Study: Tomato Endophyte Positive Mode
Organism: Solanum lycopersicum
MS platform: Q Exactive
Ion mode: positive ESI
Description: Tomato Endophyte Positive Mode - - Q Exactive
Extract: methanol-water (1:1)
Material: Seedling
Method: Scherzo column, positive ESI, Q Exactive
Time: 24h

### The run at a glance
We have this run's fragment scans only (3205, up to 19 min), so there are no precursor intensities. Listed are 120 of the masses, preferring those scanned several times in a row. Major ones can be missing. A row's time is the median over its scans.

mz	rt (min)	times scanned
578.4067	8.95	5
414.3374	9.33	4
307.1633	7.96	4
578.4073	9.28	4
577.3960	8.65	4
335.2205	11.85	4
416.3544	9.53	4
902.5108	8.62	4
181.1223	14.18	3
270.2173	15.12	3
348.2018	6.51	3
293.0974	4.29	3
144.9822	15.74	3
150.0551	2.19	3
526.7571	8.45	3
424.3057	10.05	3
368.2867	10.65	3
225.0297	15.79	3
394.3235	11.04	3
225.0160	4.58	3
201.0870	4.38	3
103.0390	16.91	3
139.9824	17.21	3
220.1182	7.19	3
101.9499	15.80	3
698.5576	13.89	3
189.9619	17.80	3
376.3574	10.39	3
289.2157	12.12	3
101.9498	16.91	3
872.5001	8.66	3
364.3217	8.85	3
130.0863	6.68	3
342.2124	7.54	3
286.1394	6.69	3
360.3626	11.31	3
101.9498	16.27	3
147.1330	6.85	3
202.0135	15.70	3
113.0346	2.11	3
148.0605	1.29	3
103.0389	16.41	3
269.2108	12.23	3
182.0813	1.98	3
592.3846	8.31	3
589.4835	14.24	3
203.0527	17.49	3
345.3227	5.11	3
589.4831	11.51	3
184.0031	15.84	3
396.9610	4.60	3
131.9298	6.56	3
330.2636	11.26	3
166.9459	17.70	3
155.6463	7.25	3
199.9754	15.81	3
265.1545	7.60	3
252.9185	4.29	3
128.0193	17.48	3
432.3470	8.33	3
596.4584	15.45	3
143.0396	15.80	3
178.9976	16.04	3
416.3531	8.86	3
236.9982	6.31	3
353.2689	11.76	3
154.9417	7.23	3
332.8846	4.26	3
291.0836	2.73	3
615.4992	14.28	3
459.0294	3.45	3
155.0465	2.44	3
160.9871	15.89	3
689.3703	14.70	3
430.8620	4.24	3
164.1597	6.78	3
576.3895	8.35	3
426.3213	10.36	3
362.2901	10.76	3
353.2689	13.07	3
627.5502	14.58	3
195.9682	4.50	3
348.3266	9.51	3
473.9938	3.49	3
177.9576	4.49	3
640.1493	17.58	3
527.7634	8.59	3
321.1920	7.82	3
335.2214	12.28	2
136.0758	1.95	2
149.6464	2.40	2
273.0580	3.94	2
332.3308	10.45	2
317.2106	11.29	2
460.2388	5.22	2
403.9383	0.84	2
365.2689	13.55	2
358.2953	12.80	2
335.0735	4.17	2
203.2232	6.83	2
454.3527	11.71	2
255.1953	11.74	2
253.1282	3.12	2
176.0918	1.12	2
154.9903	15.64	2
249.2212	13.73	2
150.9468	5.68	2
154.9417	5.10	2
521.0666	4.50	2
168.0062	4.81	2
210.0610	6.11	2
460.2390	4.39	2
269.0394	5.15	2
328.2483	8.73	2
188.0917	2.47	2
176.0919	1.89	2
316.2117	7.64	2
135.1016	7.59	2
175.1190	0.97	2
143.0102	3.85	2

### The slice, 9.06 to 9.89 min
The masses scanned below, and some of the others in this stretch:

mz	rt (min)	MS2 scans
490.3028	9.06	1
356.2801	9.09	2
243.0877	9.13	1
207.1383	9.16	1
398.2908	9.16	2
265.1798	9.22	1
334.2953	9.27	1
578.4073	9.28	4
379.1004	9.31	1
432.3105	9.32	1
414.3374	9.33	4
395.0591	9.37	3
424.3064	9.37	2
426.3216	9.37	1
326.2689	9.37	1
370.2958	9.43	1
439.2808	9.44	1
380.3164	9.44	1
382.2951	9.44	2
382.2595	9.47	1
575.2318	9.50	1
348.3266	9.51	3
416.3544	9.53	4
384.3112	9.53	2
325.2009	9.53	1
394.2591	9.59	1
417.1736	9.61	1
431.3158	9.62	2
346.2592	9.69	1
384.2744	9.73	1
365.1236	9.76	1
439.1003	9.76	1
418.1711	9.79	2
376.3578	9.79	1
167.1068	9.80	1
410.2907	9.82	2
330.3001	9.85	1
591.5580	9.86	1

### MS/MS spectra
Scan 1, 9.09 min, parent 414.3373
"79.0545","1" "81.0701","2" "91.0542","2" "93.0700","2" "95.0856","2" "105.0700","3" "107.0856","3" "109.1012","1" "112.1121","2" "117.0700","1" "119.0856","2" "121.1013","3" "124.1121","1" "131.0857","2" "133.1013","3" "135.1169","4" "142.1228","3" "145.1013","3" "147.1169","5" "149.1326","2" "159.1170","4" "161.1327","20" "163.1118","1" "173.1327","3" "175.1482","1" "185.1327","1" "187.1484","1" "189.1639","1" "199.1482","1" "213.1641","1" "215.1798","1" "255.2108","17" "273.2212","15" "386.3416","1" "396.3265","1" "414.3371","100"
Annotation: Composition C27H44NO2+; not identified further. Likely class: Steroids and steroid derivatives.
Peak formulas, by exact mass: 414.3371 precursor | 396.3265 C27H42NO+ (loss of H2O) | 273.2212 C19H29O+ | 255.2108 C19H27+ | 213.1641 C16H21+ | 199.1482 C15H19+ | 189.1639 C14H21+ | 187.1484 C14H19+ | 185.1327 C14H17+ | 175.1482 C13H19+ | 173.1327 C13H17+ | 163.1118 C11H15O+ | 161.1327 C12H17+ | 159.1170 C12H15+ | 149.1326 C11H17+ | 147.1169 C11H15+ | 145.1013 C11H13+ | 142.1228 C8H16NO+ | 135.1169 C10H15+ | 133.1013 C10H13+ | 131.0857 C10H11+ | 124.1121 C8H14N+ | 121.1013 C9H13+ | 119.0856 C9H11+ | 117.0700 C9H9+ | 112.1121 C7H14N+ | 109.1012 C8H13+ | 107.0856 C8H11+ | 105.0700 C8H9+ | 95.0856 C7H11+ | 93.0700 C7H9+ | 91.0542 C7H7+ | 81.0701 C6H9+ | 79.0545 C6H7+

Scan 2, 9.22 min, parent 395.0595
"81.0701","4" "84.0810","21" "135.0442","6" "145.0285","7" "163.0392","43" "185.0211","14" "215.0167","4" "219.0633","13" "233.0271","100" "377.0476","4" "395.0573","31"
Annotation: Ranked ion formulas (unconfirmed): C11H16N4O10P+, score 0.51. Top candidate: [M+H]+ of C11H15N4O10P. If C11H16N4O10P+: fragment formulas: 185.0211 C4H10O6P+, 163.0392 C9H7O3+, 135.0442 C8H7O2+, 84.0810 C5H10N+.

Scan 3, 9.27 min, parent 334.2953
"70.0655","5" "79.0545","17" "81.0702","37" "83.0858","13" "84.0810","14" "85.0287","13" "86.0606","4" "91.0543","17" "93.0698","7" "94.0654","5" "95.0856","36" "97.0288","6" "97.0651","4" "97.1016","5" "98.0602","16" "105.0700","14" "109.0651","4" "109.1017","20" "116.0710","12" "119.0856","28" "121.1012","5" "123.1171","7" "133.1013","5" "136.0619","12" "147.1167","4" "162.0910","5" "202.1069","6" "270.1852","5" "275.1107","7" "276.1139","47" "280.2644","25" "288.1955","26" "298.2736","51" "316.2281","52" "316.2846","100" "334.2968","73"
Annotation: Likely formula C18H39NO4 ([M+H]+, ion C18H40NO4+).
Peak formulas, by exact mass: 334.2968 precursor | 316.2846 C18H38NO3+ (loss of H2O) | 298.2736 C18H36NO2+ (loss of 2 H2O) | 280.2644 C18H34NO+ (loss of 3 H2O) | 147.1167 C11H15+ | 133.1013 C10H13+ | 123.1171 C9H15+ | 121.1012 C9H13+ | 119.0856 C9H11+ | 116.0710 C5H10NO2+ | 109.1017 C8H13+ | 105.0700 C8H9+ | 98.0602 C5H8NO+ | 97.1016 C7H13+ | 97.0651 C6H9O+ | 97.0288 C5H5O2+ | 95.0856 C7H11+ | 94.0654 C6H8N+ | 93.0698 C7H9+ | 91.0543 C7H7+ | 86.0606 C4H8NO+ | 85.0287 C4H5O2+ | 84.0810 C5H10N+ | 83.0858 C6H11+ | 81.0702 C6H9+ | 79.0545 C6H7+ | 70.0655 C4H8N+

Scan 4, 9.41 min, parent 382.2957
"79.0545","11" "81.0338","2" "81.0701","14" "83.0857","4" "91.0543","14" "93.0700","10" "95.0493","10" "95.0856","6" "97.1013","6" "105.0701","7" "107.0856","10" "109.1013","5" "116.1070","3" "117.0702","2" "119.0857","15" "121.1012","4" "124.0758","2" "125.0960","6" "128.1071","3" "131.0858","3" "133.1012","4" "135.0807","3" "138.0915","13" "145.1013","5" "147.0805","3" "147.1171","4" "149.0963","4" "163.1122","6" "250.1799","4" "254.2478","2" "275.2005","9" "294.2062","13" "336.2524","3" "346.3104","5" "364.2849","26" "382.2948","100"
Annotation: Composition C22H40NO4+; not identified further.
Peak formulas, by exact mass: 382.2948 precursor | 364.2849 C22H38NO3+ (loss of H2O) | 336.2524 C20H34NO3+ (loss of C2H6O) | 294.2062 C17H28NO3+ (loss of C5H12O) | 254.2478 C16H32NO+ | 250.1799 C15H24NO2+ | 163.1122 C11H15O+ | 149.0963 C10H13O+ | 147.1171 C11H15+ | 147.0805 C10H11O+ | 145.1013 C11H13+ | 138.0915 C8H12NO+ | 135.0807 C9H11O+ | 133.1012 C10H13+ | 131.0858 C10H11+ | 128.1071 C7H14NO+ | 125.0960 C8H13O+ | 124.0758 C7H10NO+ | 121.1012 C9H13+ | 119.0857 C9H11+ | 117.0702 C9H9+ | 116.1070 C6H14NO+ | 109.1013 C8H13+ | 107.0856 C8H11+ | 105.0701 C8H9+ | 97.1013 C7H13+ | 95.0856 C7H11+ | 95.0493 C6H7O+ | 93.0700 C7H9+ | 91.0543 C7H7+ | 83.0857 C6H11+ | 81.0701 C6H9+ | 81.0338 C5H5O+ | 79.0545 C6H7+

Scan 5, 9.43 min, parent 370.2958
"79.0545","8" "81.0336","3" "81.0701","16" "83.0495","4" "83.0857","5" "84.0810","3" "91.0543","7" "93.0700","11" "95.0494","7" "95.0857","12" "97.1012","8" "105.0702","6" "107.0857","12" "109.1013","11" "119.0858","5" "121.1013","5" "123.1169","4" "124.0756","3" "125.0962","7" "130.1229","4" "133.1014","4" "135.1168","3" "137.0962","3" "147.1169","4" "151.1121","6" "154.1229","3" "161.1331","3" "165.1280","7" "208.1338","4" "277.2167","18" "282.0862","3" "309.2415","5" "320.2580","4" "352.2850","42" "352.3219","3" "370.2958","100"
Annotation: Composition C21H40NO4+; not identified further.
Peak formulas, by exact mass: 370.2958 precursor | 352.2850 C21H38NO3+ (loss of H2O) | 320.2580 C20H34NO2+ | 309.2415 C19H33O3+ (loss of C2H7NO) | 277.2167 C18H29O2+ | 165.1280 C11H17O+ | 161.1331 C12H17+ | 154.1229 C9H16NO+ | 151.1121 C10H15O+ | 147.1169 C11H15+ | 137.0962 C9H13O+ | 135.1168 C10H15+ | 133.1014 C10H13+ | 130.1229 C7H16NO+ | 125.0962 C8H13O+ | 124.0756 C7H10NO+ | 123.1169 C9H15+ | 121.1013 C9H13+ | 119.0858 C9H11+ | 109.1013 C8H13+ | 107.0857 C8H11+ | 105.0702 C8H9+ | 97.1012 C7H13+ | 95.0857 C7H11+ | 95.0494 C6H7O+ | 93.0700 C7H9+ | 91.0543 C7H7+ | 84.0810 C5H10N+ | 83.0857 C6H11+ | 83.0495 C5H7O+ | 81.0701 C6H9+ | 81.0336 C5H5O+ | 79.0545 C6H7+

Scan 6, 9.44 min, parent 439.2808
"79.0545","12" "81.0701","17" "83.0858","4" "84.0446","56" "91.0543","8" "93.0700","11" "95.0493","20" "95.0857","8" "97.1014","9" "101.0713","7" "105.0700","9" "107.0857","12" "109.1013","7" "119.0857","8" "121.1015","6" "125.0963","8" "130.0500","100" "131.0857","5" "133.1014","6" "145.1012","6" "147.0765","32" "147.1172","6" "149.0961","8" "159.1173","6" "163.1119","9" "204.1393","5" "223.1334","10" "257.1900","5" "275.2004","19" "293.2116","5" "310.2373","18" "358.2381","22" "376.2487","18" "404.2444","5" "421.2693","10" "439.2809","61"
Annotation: Likely formula C23H38N2O6 ([M+H]+, ion C23H39N2O6+). Likely class: Carboxylic acids and derivatives.
Peak formulas, by exact mass: 439.2809 precursor | 421.2693 C23H37N2O5+ (loss of H2O) | 404.2444 C23H34NO5+ (loss of H2O + NH3) | 376.2487 C22H34NO4+ (loss of CH5NO2) | 358.2381 C22H32NO3+ | 310.2373 C18H32NO3+ | 293.2116 C18H29O3+ | 275.2004 C18H27O2+ | 257.1900 C18H25O+ | 223.1334 C13H19O3+ | 204.1393 C13H18NO+ | 163.1119 C11H15O+ | 159.1173 C12H15+ | 149.0961 C10H13O+ | 147.1172 C11H15+ | 147.0765 C5H11N2O3+ | 145.1012 C11H13+ | 133.1014 C10H13+ | 131.0857 C10H11+ | 130.0500 C5H8NO3+ | 125.0963 C8H13O+ | 121.1015 C9H13+ | 119.0857 C9H11+ | 109.1013 C8H13+ | 107.0857 C8H11+ | 105.0700 C8H9+ | 101.0713 C4H9N2O+ | 97.1014 C7H13+ | 95.0857 C7H11+ | 95.0493 C6H7O+ | 93.0700 C7H9+ | 91.0543 C7H7+ | 84.0446 C4H6NO+ | 83.0858 C6H11+ | 81.0701 C6H9+ | 79.0545 C6H7+

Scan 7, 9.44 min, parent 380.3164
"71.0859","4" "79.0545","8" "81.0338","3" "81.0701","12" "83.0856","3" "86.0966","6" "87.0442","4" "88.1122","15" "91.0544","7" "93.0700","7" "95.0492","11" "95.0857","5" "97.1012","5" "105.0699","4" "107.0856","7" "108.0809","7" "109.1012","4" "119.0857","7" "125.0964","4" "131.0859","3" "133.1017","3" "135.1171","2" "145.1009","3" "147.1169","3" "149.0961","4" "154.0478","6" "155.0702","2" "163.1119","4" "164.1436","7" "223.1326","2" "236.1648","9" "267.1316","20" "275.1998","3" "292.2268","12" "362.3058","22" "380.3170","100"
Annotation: Composition C23H42NO3+; not identified further.
Peak formulas, by exact mass: 380.3170 precursor | 362.3058 C23H40NO2+ (loss of H2O) | 292.2268 C18H30NO2+ (loss of C5H12O) | 236.1648 C14H22NO2+ | 223.1326 C13H19O3+ | 164.1436 C11H18N+ | 163.1119 C11H15O+ | 155.0702 C8H11O3+ | 149.0961 C10H13O+ | 147.1169 C11H15+ | 145.1009 C11H13+ | 135.1171 C10H15+ | 133.1017 C10H13+ | 131.0859 C10H11+ | 125.0964 C8H13O+ | 119.0857 C9H11+ | 109.1012 C8H13+ | 108.0809 C7H10N+ | 107.0856 C8H11+ | 105.0699 C8H9+ | 97.1012 C7H13+ | 95.0857 C7H11+ | 95.0492 C6H7O+ | 93.0700 C7H9+ | 91.0544 C7H7+ | 88.1122 C5H14N+ | 87.0442 C4H7O2+ | 86.0966 C5H12N+ | 83.0856 C6H11+ | 81.0701 C6H9+ | 81.0338 C5H5O+ | 79.0545 C6H7+ | 71.0859 C5H11+

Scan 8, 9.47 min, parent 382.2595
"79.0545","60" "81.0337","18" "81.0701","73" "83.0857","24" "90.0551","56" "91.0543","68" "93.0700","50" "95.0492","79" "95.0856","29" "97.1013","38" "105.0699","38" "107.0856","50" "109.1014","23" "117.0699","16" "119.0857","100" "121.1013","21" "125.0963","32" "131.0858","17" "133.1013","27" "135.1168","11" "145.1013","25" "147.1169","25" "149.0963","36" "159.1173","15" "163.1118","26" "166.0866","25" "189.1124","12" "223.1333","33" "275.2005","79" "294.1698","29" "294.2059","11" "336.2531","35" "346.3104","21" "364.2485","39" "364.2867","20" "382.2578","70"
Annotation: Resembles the [M+H-H2O]+ spectrum of FA 18:2;O3 (m/z 311.2217); the precursor differs by +C3H5NO. 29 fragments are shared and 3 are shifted. That gives C21H36NO5+. The formula is firmer than the structure.
Peak formulas, by exact mass: 382.2578 precursor | 364.2485 C21H34NO4+ (loss of H2O) | 275.2005 C18H27O2+ | 166.0866 C9H12NO2+ | 163.1118 C11H15O+ | 159.1173 C12H15+ | 149.0963 C10H13O+ | 147.1169 C11H15+ | 145.1013 C11H13+ | 135.1168 C10H15+ | 133.1013 C10H13+ | 131.0858 C10H11+ | 125.0963 C8H13O+ | 121.1013 C9H13+ | 119.0857 C9H11+ | 117.0699 C9H9+ | 109.1014 C8H13+ | 107.0856 C8H11+ | 105.0699 C8H9+ | 97.1013 C7H13+ | 95.0856 C7H11+ | 95.0492 C6H7O+ | 93.0700 C7H9+ | 91.0543 C7H7+ | 83.0857 C6H11+ | 81.0701 C6H9+ | 79.0545 C6H7+

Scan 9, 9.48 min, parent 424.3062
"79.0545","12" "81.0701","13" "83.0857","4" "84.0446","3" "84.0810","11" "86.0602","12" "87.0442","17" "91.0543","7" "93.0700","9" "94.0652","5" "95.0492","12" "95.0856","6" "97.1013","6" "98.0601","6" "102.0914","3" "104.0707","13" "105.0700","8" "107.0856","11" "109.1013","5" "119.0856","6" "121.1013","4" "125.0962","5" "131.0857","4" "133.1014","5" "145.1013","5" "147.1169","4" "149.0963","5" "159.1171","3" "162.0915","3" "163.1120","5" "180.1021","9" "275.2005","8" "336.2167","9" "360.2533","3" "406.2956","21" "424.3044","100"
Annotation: Composition C24H42NO5+; not identified further.
Peak formulas, by exact mass: 424.3044 precursor | 406.2956 C24H40NO4+ (loss of H2O) | 360.2533 C22H34NO3+ | 336.2167 C19H30NO4+ (loss of C5H12O) | 275.2005 C18H27O2+ | 180.1021 C10H14NO2+ | 163.1120 C11H15O+ | 162.0915 C10H12NO+ | 159.1171 C12H15+ | 149.0963 C10H13O+ | 147.1169 C11H15+ | 145.1013 C11H13+ | 133.1014 C10H13+ | 131.0857 C10H11+ | 125.0962 C8H13O+ | 121.1013 C9H13+ | 119.0856 C9H11+ | 109.1013 C8H13+ | 107.0856 C8H11+ | 105.0700 C8H9+ | 104.0707 C4H10NO2+ | 102.0914 C5H12NO+ | 98.0601 C5H8NO+ | 97.1013 C7H13+ | 95.0856 C7H11+ | 95.0492 C6H7O+ | 94.0652 C6H8N+ | 93.0700 C7H9+ | 91.0543 C7H7+ | 87.0442 C4H7O2+ | 86.0602 C4H8NO+ | 84.0810 C5H10N+ | 84.0446 C4H6NO+ | 83.0857 C6H11+ | 81.0701 C6H9+ | 79.0545 C6H7+

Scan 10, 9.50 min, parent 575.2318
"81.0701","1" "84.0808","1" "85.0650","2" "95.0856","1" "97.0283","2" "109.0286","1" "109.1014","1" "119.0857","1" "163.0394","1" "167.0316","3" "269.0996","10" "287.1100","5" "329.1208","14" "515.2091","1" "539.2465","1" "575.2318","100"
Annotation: [M+Na]+ of C24H40O14; a weak lead is CCC(C)C(=O)OC1C(O)C(CO)OC(OC2(CO)OC(CO)C(O)C2OC(=O)CC(C)C)C1OC(C)=O or something close to it. Likely class: Saccharolipids.
Candidates for C24H40O14 [M+Na]+, with the chance of each: CCC(C)C(=O)OC1C(O)C(CO)OC(OC2(CO)OC(CO)C(O)C2OC(=O)CC(C)C)C1OC(C)=O, p=0.18 | CC(=O)OC1C(OC2(CO)OC(CO)C(O)C2OC(=O)CC(C)C)OC(CO)C(OC(=O)CC(C)C)C1O, p=0.12 | not listed, p=0.70
Peak formulas, by exact mass: 575.2318 precursor | 515.2091 C22H36NaO12+ (loss of C2H4O2) | 329.1208 C13H22NaO8+ | 287.1100 C11H20NaO7+ | 269.0996 C11H18NaO6+ | 167.0316 C6H8NaO4+ | 163.0394 C9H7O3+ | 119.0857 C9H11+ | 109.1014 C8H13+ | 109.0286 C6H5O2+ | 97.0283 C5H5O2+ | 85.0650 C5H9O+ | 81.0701 C6H9+

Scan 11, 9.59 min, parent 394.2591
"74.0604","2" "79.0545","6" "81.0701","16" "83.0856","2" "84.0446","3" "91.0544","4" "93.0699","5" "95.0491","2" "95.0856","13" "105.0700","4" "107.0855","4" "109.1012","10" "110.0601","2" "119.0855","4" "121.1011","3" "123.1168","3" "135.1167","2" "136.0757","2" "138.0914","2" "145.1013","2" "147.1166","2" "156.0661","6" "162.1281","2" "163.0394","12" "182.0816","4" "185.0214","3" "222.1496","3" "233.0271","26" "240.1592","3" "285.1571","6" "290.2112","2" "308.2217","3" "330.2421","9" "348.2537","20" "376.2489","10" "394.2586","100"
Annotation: Composition C22H36NO5+; not identified further.
Peak formulas, by exact mass: 394.2586 precursor | 376.2489 C22H34NO4+ (loss of H2O) | 348.2537 C21H34NO3+ (loss of CH2O2) | 330.2421 C21H32NO2+ (loss of CH2O2 + H2O) | 308.2217 C18H30NO3+ (loss of C4H6O2) | 290.2112 C18H28NO2+ | 285.1571 C14H23NO5+• | 240.1592 C13H22NO3+ | 222.1496 C13H20NO2+ | 182.0816 C9H12NO3+ | 163.0394 C9H7O3+ | 162.1281 C11H16N+ | 156.0661 C7H10NO3+ | 147.1166 C11H15+ | 145.1013 C11H13+ | 138.0914 C8H12NO+ | 136.0757 C8H10NO+ | 135.1167 C10H15+ | 123.1168 C9H15+ | 121.1011 C9H13+ | 119.0855 C9H11+ | 110.0601 C6H8NO+ | 109.1012 C8H13+ | 107.0855 C8H11+ | 105.0700 C8H9+ | 95.0856 C7H11+ | 95.0491 C6H7O+ | 93.0699 C7H9+ | 91.0544 C7H7+ | 84.0446 C4H6NO+ | 83.0856 C6H11+ | 81.0701 C6H9+ | 79.0545 C6H7+ | 74.0604 C3H8NO+

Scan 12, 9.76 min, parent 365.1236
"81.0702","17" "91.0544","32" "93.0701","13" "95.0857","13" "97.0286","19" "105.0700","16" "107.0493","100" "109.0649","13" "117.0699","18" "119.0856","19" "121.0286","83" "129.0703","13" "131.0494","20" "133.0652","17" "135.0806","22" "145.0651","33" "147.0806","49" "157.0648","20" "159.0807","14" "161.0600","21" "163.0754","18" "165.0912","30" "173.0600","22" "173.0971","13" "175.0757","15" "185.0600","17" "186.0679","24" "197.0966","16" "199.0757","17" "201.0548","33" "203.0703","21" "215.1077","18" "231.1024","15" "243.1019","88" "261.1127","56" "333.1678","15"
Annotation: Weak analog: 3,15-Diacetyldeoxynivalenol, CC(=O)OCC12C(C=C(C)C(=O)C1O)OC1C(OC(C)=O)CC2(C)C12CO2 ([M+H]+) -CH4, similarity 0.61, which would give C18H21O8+. Ranked ion formulas (unconfirmed): C18H21O8+, score 0.86. If C18H21O8+: fragments: 261.1127 C15H17O4+, 243.1019 C15H15O3+, 231.1024 C14H15O3+, 215.1077 C14H15O2+, 203.0703 C12H11O3+, 201.0548 C12H9O3+, 199.0757 C13H11O2+, 197.0966 C14H13O+, 185.0600 C12H9O2+, 175.0757 C11H11O2+, 173.0971 C12H13O+, 173.0600 C11H9O2+, 165.0912 C10H13O2+, 163.0754 C10H11O2+, 161.0600 C10H9O2+, 159.0807 C11H11O+, 157.0648 C11H9O+, 147.0806 C10H11O+, 145.0651 C10H9O+, 135.0806 C9H11O+, 133.0652 C9H9O+, 131.0494 C9H7O+, 129.0703 C10H9+, 121.0286 C7H5O2+, 119.0856 C9H11+, 117.0699 C9H9+, 109.0649 C7H9O+, 107.0493 C7H7O+, 105.0700 C8H9+, 97.0286 C5H5O2+, 95.0857 C7H11+, 93.0701 C7H9+, 91.0544 C7H7+, 81.0702 C6H9+. Losses from the precursor: C6H10O5 to 203.0703, C6H12O6 to 185.0600.

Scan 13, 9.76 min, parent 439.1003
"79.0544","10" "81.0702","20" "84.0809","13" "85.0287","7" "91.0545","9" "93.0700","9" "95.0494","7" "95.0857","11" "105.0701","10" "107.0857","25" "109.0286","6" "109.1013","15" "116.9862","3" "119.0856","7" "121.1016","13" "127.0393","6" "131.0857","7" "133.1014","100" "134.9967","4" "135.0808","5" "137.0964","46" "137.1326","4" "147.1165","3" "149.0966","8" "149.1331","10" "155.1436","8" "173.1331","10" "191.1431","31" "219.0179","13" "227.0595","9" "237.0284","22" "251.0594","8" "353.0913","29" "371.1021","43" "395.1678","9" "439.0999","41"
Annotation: Small ions: 173.1331 C13H17+, 155.1436 C10H19O+, 149.1331 C11H17+, 149.0966 C10H13O+, 137.0964 C9H13O+, 135.0808 C9H11O+, 133.1014 C10H13+, 131.0857 C10H11+, 127.0393 C6H7O3+, 121.1016 C9H13+, 119.0856 C9H11+, 109.1013 C8H13+, 109.0286 C6H5O2+, 107.0857 C8H11+, 105.0701 C8H9+, 95.0857 C7H11+, 95.0494 C6H7O+, 93.0700 C7H9+, 91.0545 C7H7+, 85.0287 C4H5O2+, 84.0809 C5H10N+, 81.0702 C6H9+, 79.0544 C6H7+.

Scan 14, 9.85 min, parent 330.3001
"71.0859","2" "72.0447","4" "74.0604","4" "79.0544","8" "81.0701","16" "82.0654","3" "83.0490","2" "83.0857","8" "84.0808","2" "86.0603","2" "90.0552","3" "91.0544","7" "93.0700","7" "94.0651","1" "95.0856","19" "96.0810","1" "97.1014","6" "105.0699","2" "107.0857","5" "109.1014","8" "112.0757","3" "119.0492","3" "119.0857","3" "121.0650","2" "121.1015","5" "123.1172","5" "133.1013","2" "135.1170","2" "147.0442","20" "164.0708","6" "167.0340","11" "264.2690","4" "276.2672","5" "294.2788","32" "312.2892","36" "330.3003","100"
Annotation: Likely formula C19H39NO3 ([M+H]+, ion C19H40NO3+).
Peak formulas, by exact mass: 330.3003 precursor | 312.2892 C19H38NO2+ (loss of H2O) | 294.2788 C19H36NO+ (loss of 2 H2O) | 264.2690 C18H34N+ | 135.1170 C10H15+ | 133.1013 C10H13+ | 123.1172 C9H15+ | 121.1015 C9H13+ | 121.0650 C8H9O+ | 119.0857 C9H11+ | 112.0757 C6H10NO+ | 109.1014 C8H13+ | 107.0857 C8H11+ | 105.0699 C8H9+ | 97.1014 C7H13+ | 95.0856 C7H11+ | 93.0700 C7H9+ | 91.0544 C7H7+ | 90.0552 C3H8NO2+ | 86.0603 C4H8NO+ | 84.0808 C5H10N+ | 83.0857 C6H11+ | 83.0490 C5H7O+ | 82.0654 C5H8N+ | 81.0701 C6H9+ | 79.0544 C6H7+ | 74.0604 C3H8NO+ | 72.0447 C3H6NO+ | 71.0859 C5H11+

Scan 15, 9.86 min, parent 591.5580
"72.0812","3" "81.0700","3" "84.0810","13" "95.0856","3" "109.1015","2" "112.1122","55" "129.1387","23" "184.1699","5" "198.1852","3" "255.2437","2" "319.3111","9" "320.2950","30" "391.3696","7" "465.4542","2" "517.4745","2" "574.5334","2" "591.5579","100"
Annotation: Ranked ion formulas (unconfirmed): C36H71N4O2+, score 0.56. Top candidate: [M+H]+ of C36H70N4O2. If C36H71N4O2+: fragment formulas: 517.4745 C33H61N2O2+, 391.3696 C25H47N2O+, 320.2950 C21H38NO+, 319.3111 C21H39N2+, 198.1852 C12H24NO+, 184.1699 C11H22NO+, 129.1387 C7H17N2+, 112.1122 C7H14N+, 109.1015 C8H13+, 95.0856 C7H11+, 84.0810 C5H10N+, 81.0700 C6H9+, 72.0812 C4H10N+.

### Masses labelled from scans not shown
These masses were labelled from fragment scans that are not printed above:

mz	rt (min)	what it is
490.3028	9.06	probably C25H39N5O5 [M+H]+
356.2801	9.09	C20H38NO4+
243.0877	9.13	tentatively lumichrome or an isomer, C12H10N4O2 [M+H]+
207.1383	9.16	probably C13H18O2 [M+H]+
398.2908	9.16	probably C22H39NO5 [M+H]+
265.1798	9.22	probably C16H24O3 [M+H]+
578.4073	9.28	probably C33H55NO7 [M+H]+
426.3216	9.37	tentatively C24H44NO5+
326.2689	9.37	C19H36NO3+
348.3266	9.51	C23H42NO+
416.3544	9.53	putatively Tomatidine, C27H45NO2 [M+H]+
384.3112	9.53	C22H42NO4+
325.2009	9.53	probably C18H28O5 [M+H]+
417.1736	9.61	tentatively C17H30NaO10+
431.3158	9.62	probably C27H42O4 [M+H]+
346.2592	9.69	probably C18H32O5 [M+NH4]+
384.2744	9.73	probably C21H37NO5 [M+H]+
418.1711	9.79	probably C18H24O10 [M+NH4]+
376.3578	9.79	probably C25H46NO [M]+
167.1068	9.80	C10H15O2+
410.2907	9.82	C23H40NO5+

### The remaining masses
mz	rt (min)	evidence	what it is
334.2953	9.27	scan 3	probably C18H39NO4 [M+H]+
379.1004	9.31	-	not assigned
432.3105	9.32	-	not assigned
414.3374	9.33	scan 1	C27H44NO2+
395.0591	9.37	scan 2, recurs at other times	not assigned (perhaps background, or a peak's tail)
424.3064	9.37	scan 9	C24H42NO5+
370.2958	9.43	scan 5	C21H40NO4+
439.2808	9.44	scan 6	probably C23H38N2O6 [M+H]+
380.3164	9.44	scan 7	C23H42NO3+
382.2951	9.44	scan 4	C22H40NO4+
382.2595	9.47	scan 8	C21H36NO5+
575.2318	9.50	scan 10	tentatively CCC(C)C(=O)OC1C(O)C(CO)OC(OC2(CO)OC(CO)C(O)C2OC(=O)CC(C)C)C1OC(C)=O or an isomer, C24H40O14 [M+Na]+
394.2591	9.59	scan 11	C22H36NO5+
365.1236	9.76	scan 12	not assigned
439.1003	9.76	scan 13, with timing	probably [M+K]+ of the molecule that gives 418.1711 (C18H24O10)
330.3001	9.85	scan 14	probably C19H39NO3 [M+H]+
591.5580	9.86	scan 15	not assigned

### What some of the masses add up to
- At 9.79 min, 2 masses probably come from one molecule, C18H24O10: 418.1711 [M+NH4]+ and 439.1003 [M+K]+.